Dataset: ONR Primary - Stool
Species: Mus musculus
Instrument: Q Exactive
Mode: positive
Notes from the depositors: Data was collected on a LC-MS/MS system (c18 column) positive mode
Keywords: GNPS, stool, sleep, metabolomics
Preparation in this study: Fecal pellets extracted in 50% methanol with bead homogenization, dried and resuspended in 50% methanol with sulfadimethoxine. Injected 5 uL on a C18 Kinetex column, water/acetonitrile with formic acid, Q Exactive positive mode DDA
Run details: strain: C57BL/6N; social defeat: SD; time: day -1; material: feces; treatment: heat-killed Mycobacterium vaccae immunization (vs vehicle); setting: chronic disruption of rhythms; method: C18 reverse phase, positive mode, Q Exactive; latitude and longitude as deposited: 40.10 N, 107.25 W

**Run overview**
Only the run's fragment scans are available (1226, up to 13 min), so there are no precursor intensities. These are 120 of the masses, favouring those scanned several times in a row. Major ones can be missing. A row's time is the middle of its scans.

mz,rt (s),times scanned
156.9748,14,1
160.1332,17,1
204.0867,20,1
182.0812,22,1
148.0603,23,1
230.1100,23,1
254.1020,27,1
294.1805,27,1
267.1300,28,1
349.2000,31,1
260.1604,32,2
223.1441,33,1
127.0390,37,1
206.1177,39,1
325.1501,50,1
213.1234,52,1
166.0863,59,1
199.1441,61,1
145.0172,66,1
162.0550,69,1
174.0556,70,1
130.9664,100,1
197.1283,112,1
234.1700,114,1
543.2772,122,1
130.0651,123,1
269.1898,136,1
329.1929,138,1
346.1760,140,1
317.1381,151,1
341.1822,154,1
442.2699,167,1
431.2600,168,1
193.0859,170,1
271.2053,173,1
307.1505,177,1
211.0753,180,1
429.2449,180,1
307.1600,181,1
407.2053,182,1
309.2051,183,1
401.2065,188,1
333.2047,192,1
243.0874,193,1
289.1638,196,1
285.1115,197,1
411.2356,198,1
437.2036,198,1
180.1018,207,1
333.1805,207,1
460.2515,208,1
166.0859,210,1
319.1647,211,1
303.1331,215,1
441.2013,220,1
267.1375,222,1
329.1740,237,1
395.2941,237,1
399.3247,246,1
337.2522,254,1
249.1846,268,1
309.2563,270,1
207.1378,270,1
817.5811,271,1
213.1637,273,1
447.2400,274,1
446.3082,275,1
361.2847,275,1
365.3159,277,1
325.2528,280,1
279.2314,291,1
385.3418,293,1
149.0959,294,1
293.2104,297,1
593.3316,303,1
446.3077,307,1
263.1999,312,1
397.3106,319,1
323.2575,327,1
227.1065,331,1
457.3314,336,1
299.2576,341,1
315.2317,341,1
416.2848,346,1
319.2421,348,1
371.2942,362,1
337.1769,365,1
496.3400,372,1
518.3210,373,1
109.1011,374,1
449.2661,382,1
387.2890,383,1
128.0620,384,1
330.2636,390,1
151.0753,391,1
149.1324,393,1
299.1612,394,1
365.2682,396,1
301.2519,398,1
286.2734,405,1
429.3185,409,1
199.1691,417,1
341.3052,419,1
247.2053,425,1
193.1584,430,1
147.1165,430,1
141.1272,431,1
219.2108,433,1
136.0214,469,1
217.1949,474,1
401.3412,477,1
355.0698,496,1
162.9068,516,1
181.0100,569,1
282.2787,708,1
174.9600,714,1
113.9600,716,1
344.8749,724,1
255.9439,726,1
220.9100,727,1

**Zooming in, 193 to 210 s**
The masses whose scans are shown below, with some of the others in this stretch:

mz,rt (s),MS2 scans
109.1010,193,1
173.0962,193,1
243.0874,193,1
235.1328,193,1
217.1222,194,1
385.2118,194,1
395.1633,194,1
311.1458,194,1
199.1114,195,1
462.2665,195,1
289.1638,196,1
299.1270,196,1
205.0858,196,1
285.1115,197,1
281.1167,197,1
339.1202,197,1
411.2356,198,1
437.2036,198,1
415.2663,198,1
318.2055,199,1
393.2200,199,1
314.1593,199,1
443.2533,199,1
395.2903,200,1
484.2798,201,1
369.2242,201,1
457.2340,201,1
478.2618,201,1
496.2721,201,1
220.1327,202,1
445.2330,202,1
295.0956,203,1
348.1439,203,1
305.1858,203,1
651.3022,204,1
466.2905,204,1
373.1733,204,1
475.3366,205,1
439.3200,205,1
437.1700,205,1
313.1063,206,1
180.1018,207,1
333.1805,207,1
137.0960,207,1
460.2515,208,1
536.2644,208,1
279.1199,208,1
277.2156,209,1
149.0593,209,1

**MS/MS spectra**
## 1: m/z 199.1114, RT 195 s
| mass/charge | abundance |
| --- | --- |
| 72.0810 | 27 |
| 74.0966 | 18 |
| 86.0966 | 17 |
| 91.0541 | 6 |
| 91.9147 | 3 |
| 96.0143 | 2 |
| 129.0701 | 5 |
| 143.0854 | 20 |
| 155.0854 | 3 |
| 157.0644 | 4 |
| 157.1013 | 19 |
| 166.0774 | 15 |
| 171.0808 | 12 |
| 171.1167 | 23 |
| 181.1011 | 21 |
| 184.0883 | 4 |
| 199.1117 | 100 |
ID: Precursor loses H2O to 181.1011, CO to 171.1167, C2H4 to 171.0808, C2H2O to 157.1013. Small ions: 171.1167 C13H15+, 157.1013 C12H13+, 155.0854 C12H11+, 143.0854 C11H11+, 129.0701 C10H9+, 91.0541 C7H7+, 74.0966 C4H12N+. Often a marker: 91.0541 (benzyl or tropylium); isomers are possible. Formula: undetermined. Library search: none.

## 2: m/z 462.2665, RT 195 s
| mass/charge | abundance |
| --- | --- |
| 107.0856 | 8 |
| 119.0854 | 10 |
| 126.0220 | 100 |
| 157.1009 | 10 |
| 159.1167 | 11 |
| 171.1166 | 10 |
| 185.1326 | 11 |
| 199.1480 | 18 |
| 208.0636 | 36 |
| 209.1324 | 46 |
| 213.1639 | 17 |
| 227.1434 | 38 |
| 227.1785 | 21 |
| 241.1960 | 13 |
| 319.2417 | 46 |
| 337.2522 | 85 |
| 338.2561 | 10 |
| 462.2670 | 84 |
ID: Best ion formula, uncertain: C26H40NO4S+. (p = 0.64).
Fragment ions: 462.2670 C26H40NO4S+ (precursor) | 337.2522 C24H33O+ (loss of C2H7NO3S) | 319.2417 C24H31+ | 241.1960 C18H25+ | 227.1785 C17H23+ | 227.1434 C16H19O+ | 213.1639 C16H21+ | 209.1324 C16H17+ | 208.0636 C7H14NO4S+ | 199.1480 C15H19+ | 185.1326 C14H17+ | 171.1166 C13H15+ | 159.1167 C12H15+ | 157.1009 C12H13+ | 126.0220 C2H8NO3S+ | 119.0854 C9H11+ | 107.0856 C8H11+

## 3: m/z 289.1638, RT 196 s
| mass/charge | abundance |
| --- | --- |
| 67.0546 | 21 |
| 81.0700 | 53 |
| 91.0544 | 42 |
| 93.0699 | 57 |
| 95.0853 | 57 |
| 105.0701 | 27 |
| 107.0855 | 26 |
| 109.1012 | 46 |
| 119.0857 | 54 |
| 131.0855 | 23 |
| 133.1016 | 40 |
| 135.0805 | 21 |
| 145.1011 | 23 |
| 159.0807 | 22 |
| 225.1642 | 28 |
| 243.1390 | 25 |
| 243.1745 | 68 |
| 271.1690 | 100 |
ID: Likely formula C14H24O6 ([M+H]+, ion C14H25O6+). Another ion of the same compound would help confirm this. (p = 0.74).
Fragment ions: 159.0807 C11H11O+ | 145.1011 C11H13+ | 135.0805 C9H11O+ | 133.1016 C10H13+ | 131.0855 C10H11+ | 119.0857 C9H11+ | 109.1012 C8H13+ (loss of C6H12O6) | 107.0855 C8H11+ (loss of C6H14O6) | 105.0701 C8H9+ | 95.0853 C7H11+ (loss of C7H14O6) | 93.0699 C7H9+ (loss of C7H16O6) | 91.0544 C7H7+ | 81.0700 C6H9+ | 67.0546 C5H7+

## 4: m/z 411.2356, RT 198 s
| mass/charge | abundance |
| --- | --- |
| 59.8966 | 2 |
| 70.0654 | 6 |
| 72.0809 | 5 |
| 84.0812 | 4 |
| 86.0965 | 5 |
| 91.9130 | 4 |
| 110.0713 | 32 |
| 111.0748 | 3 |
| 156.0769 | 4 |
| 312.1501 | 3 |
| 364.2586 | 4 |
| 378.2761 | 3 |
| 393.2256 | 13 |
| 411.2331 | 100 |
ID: Precursor loses H2O to 393.2256. Small ions: 156.0769 C6H10N3O2+, 110.0713 C5H8N3+, 86.0965 C5H12N+, 84.0812 C5H10N+, 72.0809 C4H10N+, 70.0654 C4H8N+. Often a marker: 110.0713 (histidine immonium), 86.0965 (leucine or isoleucine immonium), 70.0654 (proline immonium); isomers are possible. Tentative formulas, best first: C18H31N6O5+, score 0.12. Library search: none.

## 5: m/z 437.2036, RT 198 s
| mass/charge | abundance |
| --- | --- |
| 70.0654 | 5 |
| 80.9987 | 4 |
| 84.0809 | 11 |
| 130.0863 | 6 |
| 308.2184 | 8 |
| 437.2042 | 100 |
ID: Likely formula C23H30N2O5 ([M+Na]+, ion C23H30N2NaO5+). (p = 0.91). Class: Phenols. Another ion of the same compound would help confirm this.
Fragment ions: 437.2042 C23H30N2NaO5+ (precursor) | 130.0863 C6H12NO2+ | 84.0809 C5H10N+ | 70.0654 C4H8N+

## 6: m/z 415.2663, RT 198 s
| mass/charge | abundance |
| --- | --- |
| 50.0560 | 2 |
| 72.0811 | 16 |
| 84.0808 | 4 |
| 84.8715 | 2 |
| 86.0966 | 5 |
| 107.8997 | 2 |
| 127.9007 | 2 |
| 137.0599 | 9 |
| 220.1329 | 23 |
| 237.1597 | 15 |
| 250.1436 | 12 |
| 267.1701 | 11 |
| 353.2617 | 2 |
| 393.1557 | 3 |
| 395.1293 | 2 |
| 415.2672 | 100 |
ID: Small ions: 86.0966 C5H12N+, 84.0808 C5H10N+, 72.0811 C4H10N+. Often a marker: 86.0966 (leucine or isoleucine immonium), 84.0808 (lysine or pipecolate immonium); isomers are possible. Formula: undetermined. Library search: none.

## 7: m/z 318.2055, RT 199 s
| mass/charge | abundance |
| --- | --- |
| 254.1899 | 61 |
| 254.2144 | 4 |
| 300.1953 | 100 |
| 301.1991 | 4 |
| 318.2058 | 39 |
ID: Composition C19H28NO3+; not identified further. (p = 1.00).
Fragment ions: 318.2058 C19H28NO3+ (precursor) | 300.1953 C19H26NO2+ (loss of H2O) | 254.1899 C18H24N+ (loss of CH2O2 + H2O)

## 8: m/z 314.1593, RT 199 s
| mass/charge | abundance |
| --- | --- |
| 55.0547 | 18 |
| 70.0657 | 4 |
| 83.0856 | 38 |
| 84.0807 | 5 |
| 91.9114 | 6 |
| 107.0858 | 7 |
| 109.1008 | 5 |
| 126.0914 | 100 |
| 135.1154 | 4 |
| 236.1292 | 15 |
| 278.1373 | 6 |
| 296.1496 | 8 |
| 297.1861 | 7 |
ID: Composition C15H24NO6+; not identified further. (p = 0.97). Class: Carboxylic acids and derivatives.
Fragment ions: 296.1496 C15H22NO5+ (loss of H2O) | 236.1292 C13H18NO3+ (loss of C2H6O3) | 126.0914 C7H12NO+ (loss of C8H12O5) | 109.1008 C8H13+ | 107.0858 C8H11+ | 84.0807 C5H10N+ | 83.0856 C6H11+ | 70.0657 C4H8N+ | 55.0547 C4H7+

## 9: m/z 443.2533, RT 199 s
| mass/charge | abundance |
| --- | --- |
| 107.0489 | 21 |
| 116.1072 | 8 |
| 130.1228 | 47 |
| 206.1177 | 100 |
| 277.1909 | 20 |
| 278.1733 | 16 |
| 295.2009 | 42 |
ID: Likely formula C25H34N2O5 ([M+H]+, ion C25H35N2O5+). (p = 0.81).
Fragment ions: 295.2009 C16H27N2O3+ (loss of C9H8O2) | 277.1909 C16H25N2O2+ (loss of C9H10O3) | 206.1177 C12H16NO2+ | 130.1228 C7H16NO+ | 116.1072 C6H14NO+ | 107.0489 C7H7O+
Ranked candidates for C25H34N2O5 [M+H]+: O=C(CCc1ccc(O)cc1)NCCCN(CCCCO)C(=O)CCc1ccc(O)cc1 (in silico) 0.18 | not listed 0.82

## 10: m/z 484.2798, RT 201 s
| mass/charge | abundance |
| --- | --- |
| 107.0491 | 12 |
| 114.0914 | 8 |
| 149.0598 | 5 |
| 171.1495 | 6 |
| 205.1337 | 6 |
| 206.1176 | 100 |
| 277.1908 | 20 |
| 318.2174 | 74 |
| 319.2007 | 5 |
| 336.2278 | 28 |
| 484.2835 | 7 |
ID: [M+H]+ of C27H37N3O5; best candidate, uncertain: CC(=O)NCCCCN(CCCNC(=O)CCc1ccc(O)cc1)C(=O)CCc1ccc(O)cc1. (p = 0.66). Class: Phenols.
Fragment ions: 484.2835 C27H38N3O5+ (precursor) | 336.2278 C18H30N3O3+ (loss of C9H8O2) | 319.2007 C18H27N2O3+ (loss of C9H11NO2) | 318.2174 C18H28N3O2+ (loss of C9H10O3) | 277.1908 C16H25N2O2+ | 206.1176 C12H16NO2+ | 205.1337 C12H17N2O+ | 171.1495 C9H19N2O+ | 149.0598 C9H9O2+ | 114.0914 C6H12NO+ | 107.0491 C7H7O+
Ranked candidates for C27H37N3O5 [M+H]+: CC(=O)NCCCCN(CCCNC(=O)CCc1ccc(O)cc1)C(=O)CCc1ccc(O)cc1 0.66 | not listed 0.34

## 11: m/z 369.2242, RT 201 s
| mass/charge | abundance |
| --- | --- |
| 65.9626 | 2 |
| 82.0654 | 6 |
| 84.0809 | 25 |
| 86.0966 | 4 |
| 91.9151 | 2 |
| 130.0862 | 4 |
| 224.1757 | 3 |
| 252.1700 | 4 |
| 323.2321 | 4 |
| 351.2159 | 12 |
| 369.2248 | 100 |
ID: Small ions: 130.0862 C6H12NO2+, 86.0966 C5H12N+, 84.0809 C5H10N+, 82.0654 C5H8N+. Often a marker: 84.0809 (lysine or pipecolate immonium); isomers are possible. Formula: undetermined. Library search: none.

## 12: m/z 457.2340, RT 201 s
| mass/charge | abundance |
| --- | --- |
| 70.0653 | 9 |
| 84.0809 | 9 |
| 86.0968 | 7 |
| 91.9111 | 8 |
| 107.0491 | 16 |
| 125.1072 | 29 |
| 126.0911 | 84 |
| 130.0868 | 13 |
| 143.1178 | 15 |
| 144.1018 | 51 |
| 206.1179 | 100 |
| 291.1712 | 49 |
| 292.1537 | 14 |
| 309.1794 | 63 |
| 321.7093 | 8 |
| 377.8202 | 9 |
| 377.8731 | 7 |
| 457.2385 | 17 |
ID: Best ion formula, uncertain: C25H33N2O6+. (p = 0.50).
Fragment ions: 457.2385 C25H33N2O6+ (precursor) | 292.1537 C16H22NO4+ (loss of C9H11NO2) | 291.1712 C16H23N2O3+ (loss of C9H10O3) | 206.1179 C12H16NO2+ | 144.1018 C7H14NO2+ | 143.1178 C7H15N2O+ | 130.0868 C6H12NO2+ | 126.0911 C7H12NO+ | 125.1072 C7H13N2+ | 107.0491 C7H7O+ | 86.0968 C5H12N+ | 84.0809 C5H10N+ | 70.0653 C4H8N+
Ranked candidates for C25H32N2O6 [M+H]+: O=C(O)CCCN(CCCNC(=O)CCc1ccc(O)cc1)C(=O)CCc1ccc(O)cc1 (in silico) 0.12 | not listed 0.88

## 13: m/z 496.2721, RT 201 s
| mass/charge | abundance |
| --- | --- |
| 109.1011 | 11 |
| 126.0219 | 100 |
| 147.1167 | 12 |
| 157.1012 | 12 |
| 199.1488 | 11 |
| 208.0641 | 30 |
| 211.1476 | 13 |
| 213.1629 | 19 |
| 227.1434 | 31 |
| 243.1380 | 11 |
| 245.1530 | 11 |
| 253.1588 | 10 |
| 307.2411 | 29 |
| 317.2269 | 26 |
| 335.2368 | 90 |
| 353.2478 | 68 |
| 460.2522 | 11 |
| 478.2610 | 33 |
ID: [M+H-H2O]+ of C26H43NO7S; probably CC(CCC(=O)NCCS(=O)(=O)O)C1CCC2C3C(O)CC4CC(=O)CCC4(C)C3CC(O)C12C or a near isomer. (p = 0.83). Class: Steroids and steroid derivatives.
Fragment ions: 478.2610 C26H40NO5S+ (loss of H2O) | 460.2522 C26H38NO4S+ (loss of 2 H2O) | 353.2478 C24H33O2+ | 335.2368 C24H31O+ | 317.2269 C24H29+ | 307.2411 C23H31+ | 253.1588 C18H21O+ | 245.1530 C16H21O2+ | 243.1380 C16H19O2+ | 227.1434 C16H19O+ | 213.1629 C16H21+ | 211.1476 C16H19+ | 208.0641 C7H14NO4S+ | 199.1488 C15H19+ | 157.1012 C12H13+ | 147.1167 C11H15+ | 126.0219 C2H8NO3S+ | 109.1011 C8H13+
Ranked candidates: CC(CCC(=O)NCCS(=O)(=O)O)C1CCC2C3C(O)CC4CC(=O)CCC4(C)C3CC(O)C12C as [M+H-H2O]+ 0.19 | CC(CCC(=O)NCCS(=O)(=O)O)C1CCC2C3CCC4CC(=O)CCC4(C)C3=CC(O)C12C as [M+H]+ (in silico) 0.11 | not listed 0.70

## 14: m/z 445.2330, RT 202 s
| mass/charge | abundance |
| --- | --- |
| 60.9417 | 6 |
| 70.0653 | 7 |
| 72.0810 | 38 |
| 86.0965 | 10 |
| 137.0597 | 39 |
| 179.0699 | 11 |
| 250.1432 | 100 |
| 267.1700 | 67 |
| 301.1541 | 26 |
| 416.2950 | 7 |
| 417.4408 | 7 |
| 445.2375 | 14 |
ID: [M+H]+ of C24H32N2O6; best candidate, uncertain: JBIR-94, COc1cc(CCC(=O)NCCCCNC(=O)CCc2ccc(O)c(OC)c2)ccc1O. (p = 0.67). Class: Phenols.
Fragment ions: 445.2375 C24H33N2O6+ (precursor) | 301.1541 C17H21N2O3+ (loss of C7H12O3) | 267.1700 C14H23N2O3+ (loss of C10H10O3) | 250.1432 C14H20NO3+ (loss of C10H13NO3) | 179.0699 C10H11O3+ | 137.0597 C8H9O2+ | 86.0965 C5H12N+ | 72.0810 C4H10N+ | 70.0653 C4H8N+
Ranked candidates for C24H32N2O6 [M+H]+: JBIR-94, COc1cc(CCC(=O)NCCCCNC(=O)CCc2ccc(O)c(OC)c2)ccc1O 0.67 | not listed 0.33

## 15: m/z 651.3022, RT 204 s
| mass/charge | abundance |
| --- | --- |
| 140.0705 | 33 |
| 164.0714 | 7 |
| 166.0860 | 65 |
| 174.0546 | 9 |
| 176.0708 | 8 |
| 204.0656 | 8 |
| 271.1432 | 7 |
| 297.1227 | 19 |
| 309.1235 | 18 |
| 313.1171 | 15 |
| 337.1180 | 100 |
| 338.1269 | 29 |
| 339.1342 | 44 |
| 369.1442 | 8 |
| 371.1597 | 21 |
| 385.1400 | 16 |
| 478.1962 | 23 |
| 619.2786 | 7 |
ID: Likely formula C34H42N4O9 ([M+H]+, ion C34H43N4O9+). (p = 0.87).
Fragment ions: 619.2786 C33H39N4O8+ (loss of CH4O) | 478.1962 C26H28N3O6+ (loss of C8H15NO3) | 385.1400 C20H21N2O6+ | 371.1597 C20H23N2O5+ | 369.1442 C20H21N2O5+ | 339.1342 C19H19N2O4+ | 338.1269 C19H18N2O4+• | 337.1180 C19H17N2O4+ | 313.1171 C17H17N2O4+ | 309.1235 C18H17N2O3+ | 297.1227 C17H17N2O3+ | 271.1432 C16H19N2O2+ | 204.0656 C11H10NO3+ | 176.0708 C10H10NO2+ | 174.0546 C10H8NO2+ | 166.0860 C9H12NO2+ | 164.0714 C9H10NO2+ | 140.0705 C7H10NO2+

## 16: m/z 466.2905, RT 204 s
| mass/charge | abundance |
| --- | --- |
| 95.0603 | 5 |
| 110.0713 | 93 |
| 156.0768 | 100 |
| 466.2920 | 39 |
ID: Best ion formula, uncertain: C24H40N3O6+. (p = 0.79). Class: Carboxylic acids and derivatives.
Fragment ions: 466.2920 C24H40N3O6+ (precursor) | 156.0768 C6H10N3O2+ | 110.0713 C5H8N3+ | 95.0603 C5H7N2+

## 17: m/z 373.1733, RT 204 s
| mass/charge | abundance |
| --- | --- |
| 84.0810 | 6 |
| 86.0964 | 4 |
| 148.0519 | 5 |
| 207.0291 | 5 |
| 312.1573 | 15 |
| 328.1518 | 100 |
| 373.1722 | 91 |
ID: Best ion formula, uncertain: C18H26N2NaO5+. Another ion of the same compound would help confirm this. (p = 0.89).
Fragment ions: 373.1722 C18H26N2NaO5+ (precursor) | 328.1518 C17H23NNaO4+ (loss of CH3NO) | 312.1573 C17H23NNaO3+ (loss of CH3NO2) | 207.0291 C10H7O5+ (loss of C8H19N2Na) | 86.0964 C5H12N+ | 84.0810 C5H10N+

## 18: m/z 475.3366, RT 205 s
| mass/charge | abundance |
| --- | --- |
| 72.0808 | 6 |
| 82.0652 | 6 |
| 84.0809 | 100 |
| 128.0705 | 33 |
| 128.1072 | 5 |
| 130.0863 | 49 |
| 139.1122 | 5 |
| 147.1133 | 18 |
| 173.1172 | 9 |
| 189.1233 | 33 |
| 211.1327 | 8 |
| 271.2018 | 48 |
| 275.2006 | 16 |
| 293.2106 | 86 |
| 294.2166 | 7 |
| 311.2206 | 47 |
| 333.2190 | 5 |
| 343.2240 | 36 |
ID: Best ion formula, uncertain: C24H47N2O7+. (p = 0.59).
Fragment ions: 343.2240 C17H31N2O5+ (loss of C7H16O2) | 311.2206 C18H31O4+ (loss of C6H16N2O3) | 271.2018 C14H27N2O3+ | 211.1327 C12H19O3+ | 189.1233 C8H17N2O3+ | 173.1172 C9H17O3+ | 147.1133 C6H15N2O2+ | 139.1122 C9H15O+ | 130.0863 C6H12NO2+ | 128.1072 C7H14NO+ | 128.0705 C6H10NO2+ | 84.0809 C5H10N+ | 82.0652 C5H8N+ | 72.0808 C4H10N+

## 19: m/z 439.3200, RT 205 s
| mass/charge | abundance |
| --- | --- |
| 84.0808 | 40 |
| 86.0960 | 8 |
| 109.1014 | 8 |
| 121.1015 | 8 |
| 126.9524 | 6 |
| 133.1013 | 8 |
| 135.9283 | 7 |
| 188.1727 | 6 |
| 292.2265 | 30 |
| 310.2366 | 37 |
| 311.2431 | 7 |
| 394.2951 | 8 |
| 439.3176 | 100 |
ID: Small ions: 133.1013 C10H13+, 121.1015 C9H13+, 109.1014 C8H13+, 86.0960 C5H12N+, 84.0808 C5H10N+. Often a marker: 86.0960 (leucine or isoleucine immonium), 84.0808 (lysine or pipecolate immonium); isomers are possible. Formula: undetermined. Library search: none.

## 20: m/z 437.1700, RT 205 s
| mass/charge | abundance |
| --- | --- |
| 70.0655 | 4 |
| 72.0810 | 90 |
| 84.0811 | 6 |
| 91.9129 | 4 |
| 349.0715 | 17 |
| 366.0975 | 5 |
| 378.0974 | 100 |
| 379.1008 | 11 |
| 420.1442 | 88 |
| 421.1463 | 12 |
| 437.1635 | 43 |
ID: Best ion formula, uncertain: C24H25N2O6+. (p = 0.82).
Fragment ions: 420.1442 C24H22NO6+ (loss of NH3) | 378.0974 C21H16NO6+ (loss of C3H9N) | 366.0975 C20H16NO6+ (loss of C4H9N) | 349.0715 C20H13O6+ (loss of C4H12N2) | 84.0811 C5H10N+ | 72.0810 C4H10N+ | 70.0655 C4H8N+

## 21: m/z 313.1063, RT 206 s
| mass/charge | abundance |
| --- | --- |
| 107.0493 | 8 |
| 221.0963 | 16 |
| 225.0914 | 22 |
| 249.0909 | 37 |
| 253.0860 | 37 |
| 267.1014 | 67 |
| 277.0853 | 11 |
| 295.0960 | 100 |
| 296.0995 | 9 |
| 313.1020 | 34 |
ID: Likely formula C18H16O5 ([M+H]+, ion C18H17O5+). (p = 0.89).
Fragment ions: 295.0960 C18H15O4+ (loss of H2O) | 277.0853 C18H13O3+ (loss of 2 H2O) | 267.1014 C17H15O3+ (loss of CH2O2) | 253.0860 C16H13O3+ (loss of C2H4O2) | 249.0909 C17H13O2+ (loss of CH2O2 + H2O) | 225.0914 C15H13O2+ (loss of C3H4O3) | 221.0963 C16H13O+ (loss of C2H4O4) | 107.0493 C7H7O+

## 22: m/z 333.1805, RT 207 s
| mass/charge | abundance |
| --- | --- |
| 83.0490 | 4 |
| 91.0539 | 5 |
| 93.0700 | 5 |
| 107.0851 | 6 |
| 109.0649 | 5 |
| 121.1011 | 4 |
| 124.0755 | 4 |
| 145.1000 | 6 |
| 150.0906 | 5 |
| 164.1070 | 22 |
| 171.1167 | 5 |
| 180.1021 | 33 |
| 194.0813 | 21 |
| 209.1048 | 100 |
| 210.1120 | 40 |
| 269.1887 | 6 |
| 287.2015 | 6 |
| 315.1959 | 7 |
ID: Best ion formula, uncertain: C18H25N2O4+. (p = 0.52).
Fragment ions: 210.1120 C11H16NO3+ (loss of C7H9NO) | 209.1048 C11H15NO3+• | 194.0813 C10H12NO3+ (loss of C8H13NO) | 180.1021 C10H14NO2+ (loss of C8H11NO2) | 171.1167 C13H15+ (loss of C5H10N2O4) | 164.1070 C10H14NO+ (loss of C8H11NO3) | 150.0906 C9H12NO+ (loss of C9H13NO3) | 124.0755 C7H10NO+ | 121.1011 C9H13+ | 109.0649 C7H9O+ | 107.0851 C8H11+ | 93.0700 C7H9+ | 91.0539 C7H7+ | 83.0490 C5H7O+

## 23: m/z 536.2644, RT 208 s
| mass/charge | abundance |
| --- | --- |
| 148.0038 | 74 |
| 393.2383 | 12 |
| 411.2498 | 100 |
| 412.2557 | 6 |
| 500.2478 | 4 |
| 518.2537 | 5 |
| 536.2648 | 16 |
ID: [M+Na]+ of C26H43NO7S; probably CC(CCC(=O)NCCS(=O)(=O)O)C1CCC2C3C(O)CC4CC(=O)CCC4(C)C3CC(O)C12C or a near isomer. (p = 0.79). Class: Steroids and steroid derivatives.
Fragment ions: 536.2648 C26H43NNaO7S+ (precursor) | 518.2537 C26H41NNaO6S+ (loss of H2O) | 411.2498 C24H36NaO4+ (loss of C2H7NO3S)
Ranked candidates for C26H43NO7S [M+Na]+: CC(CCC(=O)NCCS(=O)(=O)O)C1CCC2C3C(O)CC4CC(=O)CCC4(C)C3CC(O)C12C 0.29 | not listed 0.71

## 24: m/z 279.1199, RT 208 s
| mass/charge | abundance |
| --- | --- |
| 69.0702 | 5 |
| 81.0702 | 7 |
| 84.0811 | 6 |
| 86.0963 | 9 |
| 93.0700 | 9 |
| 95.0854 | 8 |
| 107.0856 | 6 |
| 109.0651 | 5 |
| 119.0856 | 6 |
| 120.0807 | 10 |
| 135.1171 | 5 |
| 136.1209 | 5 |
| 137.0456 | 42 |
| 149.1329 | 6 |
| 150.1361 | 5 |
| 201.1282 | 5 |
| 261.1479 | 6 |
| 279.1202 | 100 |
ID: Small ions: 149.1329 C11H17+, 137.0456 C5H5N4O+, 135.1171 C10H15+, 120.0807 C8H10N+, 119.0856 C9H11+, 109.0651 C7H9O+, 107.0856 C8H11+, 95.0854 C7H11+, 93.0700 C7H9+, 86.0963 C5H12N+, 84.0811 C5H10N+, 81.0702 C6H9+, 69.0702 C5H9+. Often a marker: 120.0807 (phenylalanine immonium), 86.0963 (leucine or isoleucine immonium); isomers are possible. Tentative formulas, best first: C11H15N6O3+, score 0.21. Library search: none.

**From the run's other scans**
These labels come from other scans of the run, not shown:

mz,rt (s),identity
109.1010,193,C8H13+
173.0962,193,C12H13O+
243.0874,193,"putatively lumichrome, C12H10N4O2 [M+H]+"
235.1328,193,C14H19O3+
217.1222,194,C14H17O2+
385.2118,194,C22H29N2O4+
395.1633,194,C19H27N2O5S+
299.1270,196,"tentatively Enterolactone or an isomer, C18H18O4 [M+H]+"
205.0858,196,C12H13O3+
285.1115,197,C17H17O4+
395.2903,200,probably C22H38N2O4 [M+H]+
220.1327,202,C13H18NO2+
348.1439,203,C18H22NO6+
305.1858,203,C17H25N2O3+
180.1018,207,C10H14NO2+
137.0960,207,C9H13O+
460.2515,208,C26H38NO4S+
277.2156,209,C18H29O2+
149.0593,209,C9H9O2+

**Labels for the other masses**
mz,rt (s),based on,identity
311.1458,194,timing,probably [M+Na]+ of the molecule that gives 289.1638 (C14H24O6)
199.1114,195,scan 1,unknown
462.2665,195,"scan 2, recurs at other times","tentatively C26H40NO4S+ (perhaps background, or a peak's tail)"
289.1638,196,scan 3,probably C14H24O6 [M+H]+
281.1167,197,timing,probably [M+H-H2O]+ of the molecule that gives 299.1270 (tentatively Enterolactone or an isomer)
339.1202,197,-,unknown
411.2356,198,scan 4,unknown
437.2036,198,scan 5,probably C23H30N2O5 [M+Na]+
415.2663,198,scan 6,unknown
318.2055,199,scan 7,C19H28NO3+
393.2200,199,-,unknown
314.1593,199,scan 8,C15H24NO6+
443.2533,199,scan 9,probably C25H34N2O5 [M+H]+
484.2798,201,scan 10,"tentatively CC(=O)NCCCCN(CCCNC(=O)CCc1ccc(O)cc1)C(=O)CCc1ccc(O)cc1, C27H37N3O5 [M+H]+"
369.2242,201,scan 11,unknown
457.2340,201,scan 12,tentatively C25H33N2O6+
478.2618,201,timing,probably [M+H-2H2O]+ of the molecule that gives 496.2721 (C26H43NO7S)
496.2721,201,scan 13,"likely CC(CCC(=O)NCCS(=O)(=O)O)C1CCC2C3C(O)CC4CC(=O)CCC4(C)C3CC(O)C12C or an isomer, C26H43NO7S [M+H-H2O]+"
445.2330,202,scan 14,"tentatively JBIR-94, C24H32N2O6 [M+H]+"
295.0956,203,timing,probably [M+H-H2O]+ of the molecule that gives 313.1063 (C18H16O5)
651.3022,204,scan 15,probably C34H42N4O9 [M+H]+
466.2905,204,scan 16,tentatively C24H40N3O6+
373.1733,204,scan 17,tentatively C18H26N2NaO5+
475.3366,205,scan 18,tentatively C24H47N2O7+
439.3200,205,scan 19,unknown
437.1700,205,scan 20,tentatively C24H25N2O6+
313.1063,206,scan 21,probably C18H16O5 [M+H]+
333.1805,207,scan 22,tentatively C18H25N2O4+
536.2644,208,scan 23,"likely CC(CCC(=O)NCCS(=O)(=O)O)C1CCC2C3C(O)CC4CC(=O)CCC4(C)C3CC(O)C12C or an isomer, C26H43NO7S [M+Na]+"
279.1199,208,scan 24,unknown

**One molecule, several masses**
- At 196 s, 2 masses probably come from one molecule, C14H24O6: 289.1638 [M+H]+ and 311.1458 [M+Na]+.
- At 196 s, 2 masses probably come from one molecule, tentatively Enterolactone or an isomer (C18H18O4): 299.1270 [M+H]+ and 281.1167 [M+H-H2O]+.
- At 201 s, 2 masses probably come from one molecule, likely CC(CCC(=O)NCCS(=O)(=O)O)C1CCC2C3C(O)CC4CC(=O)CCC4(C)C3CC(O)C12C or an isomer (C26H43NO7S): 496.2721 [M+H-H2O]+ and 478.2618 [M+H-2H2O]+.
- At 206 s, 2 masses probably come from one molecule, C18H16O5: 313.1063 [M+H]+ and 295.0956 [M+H-H2O]+.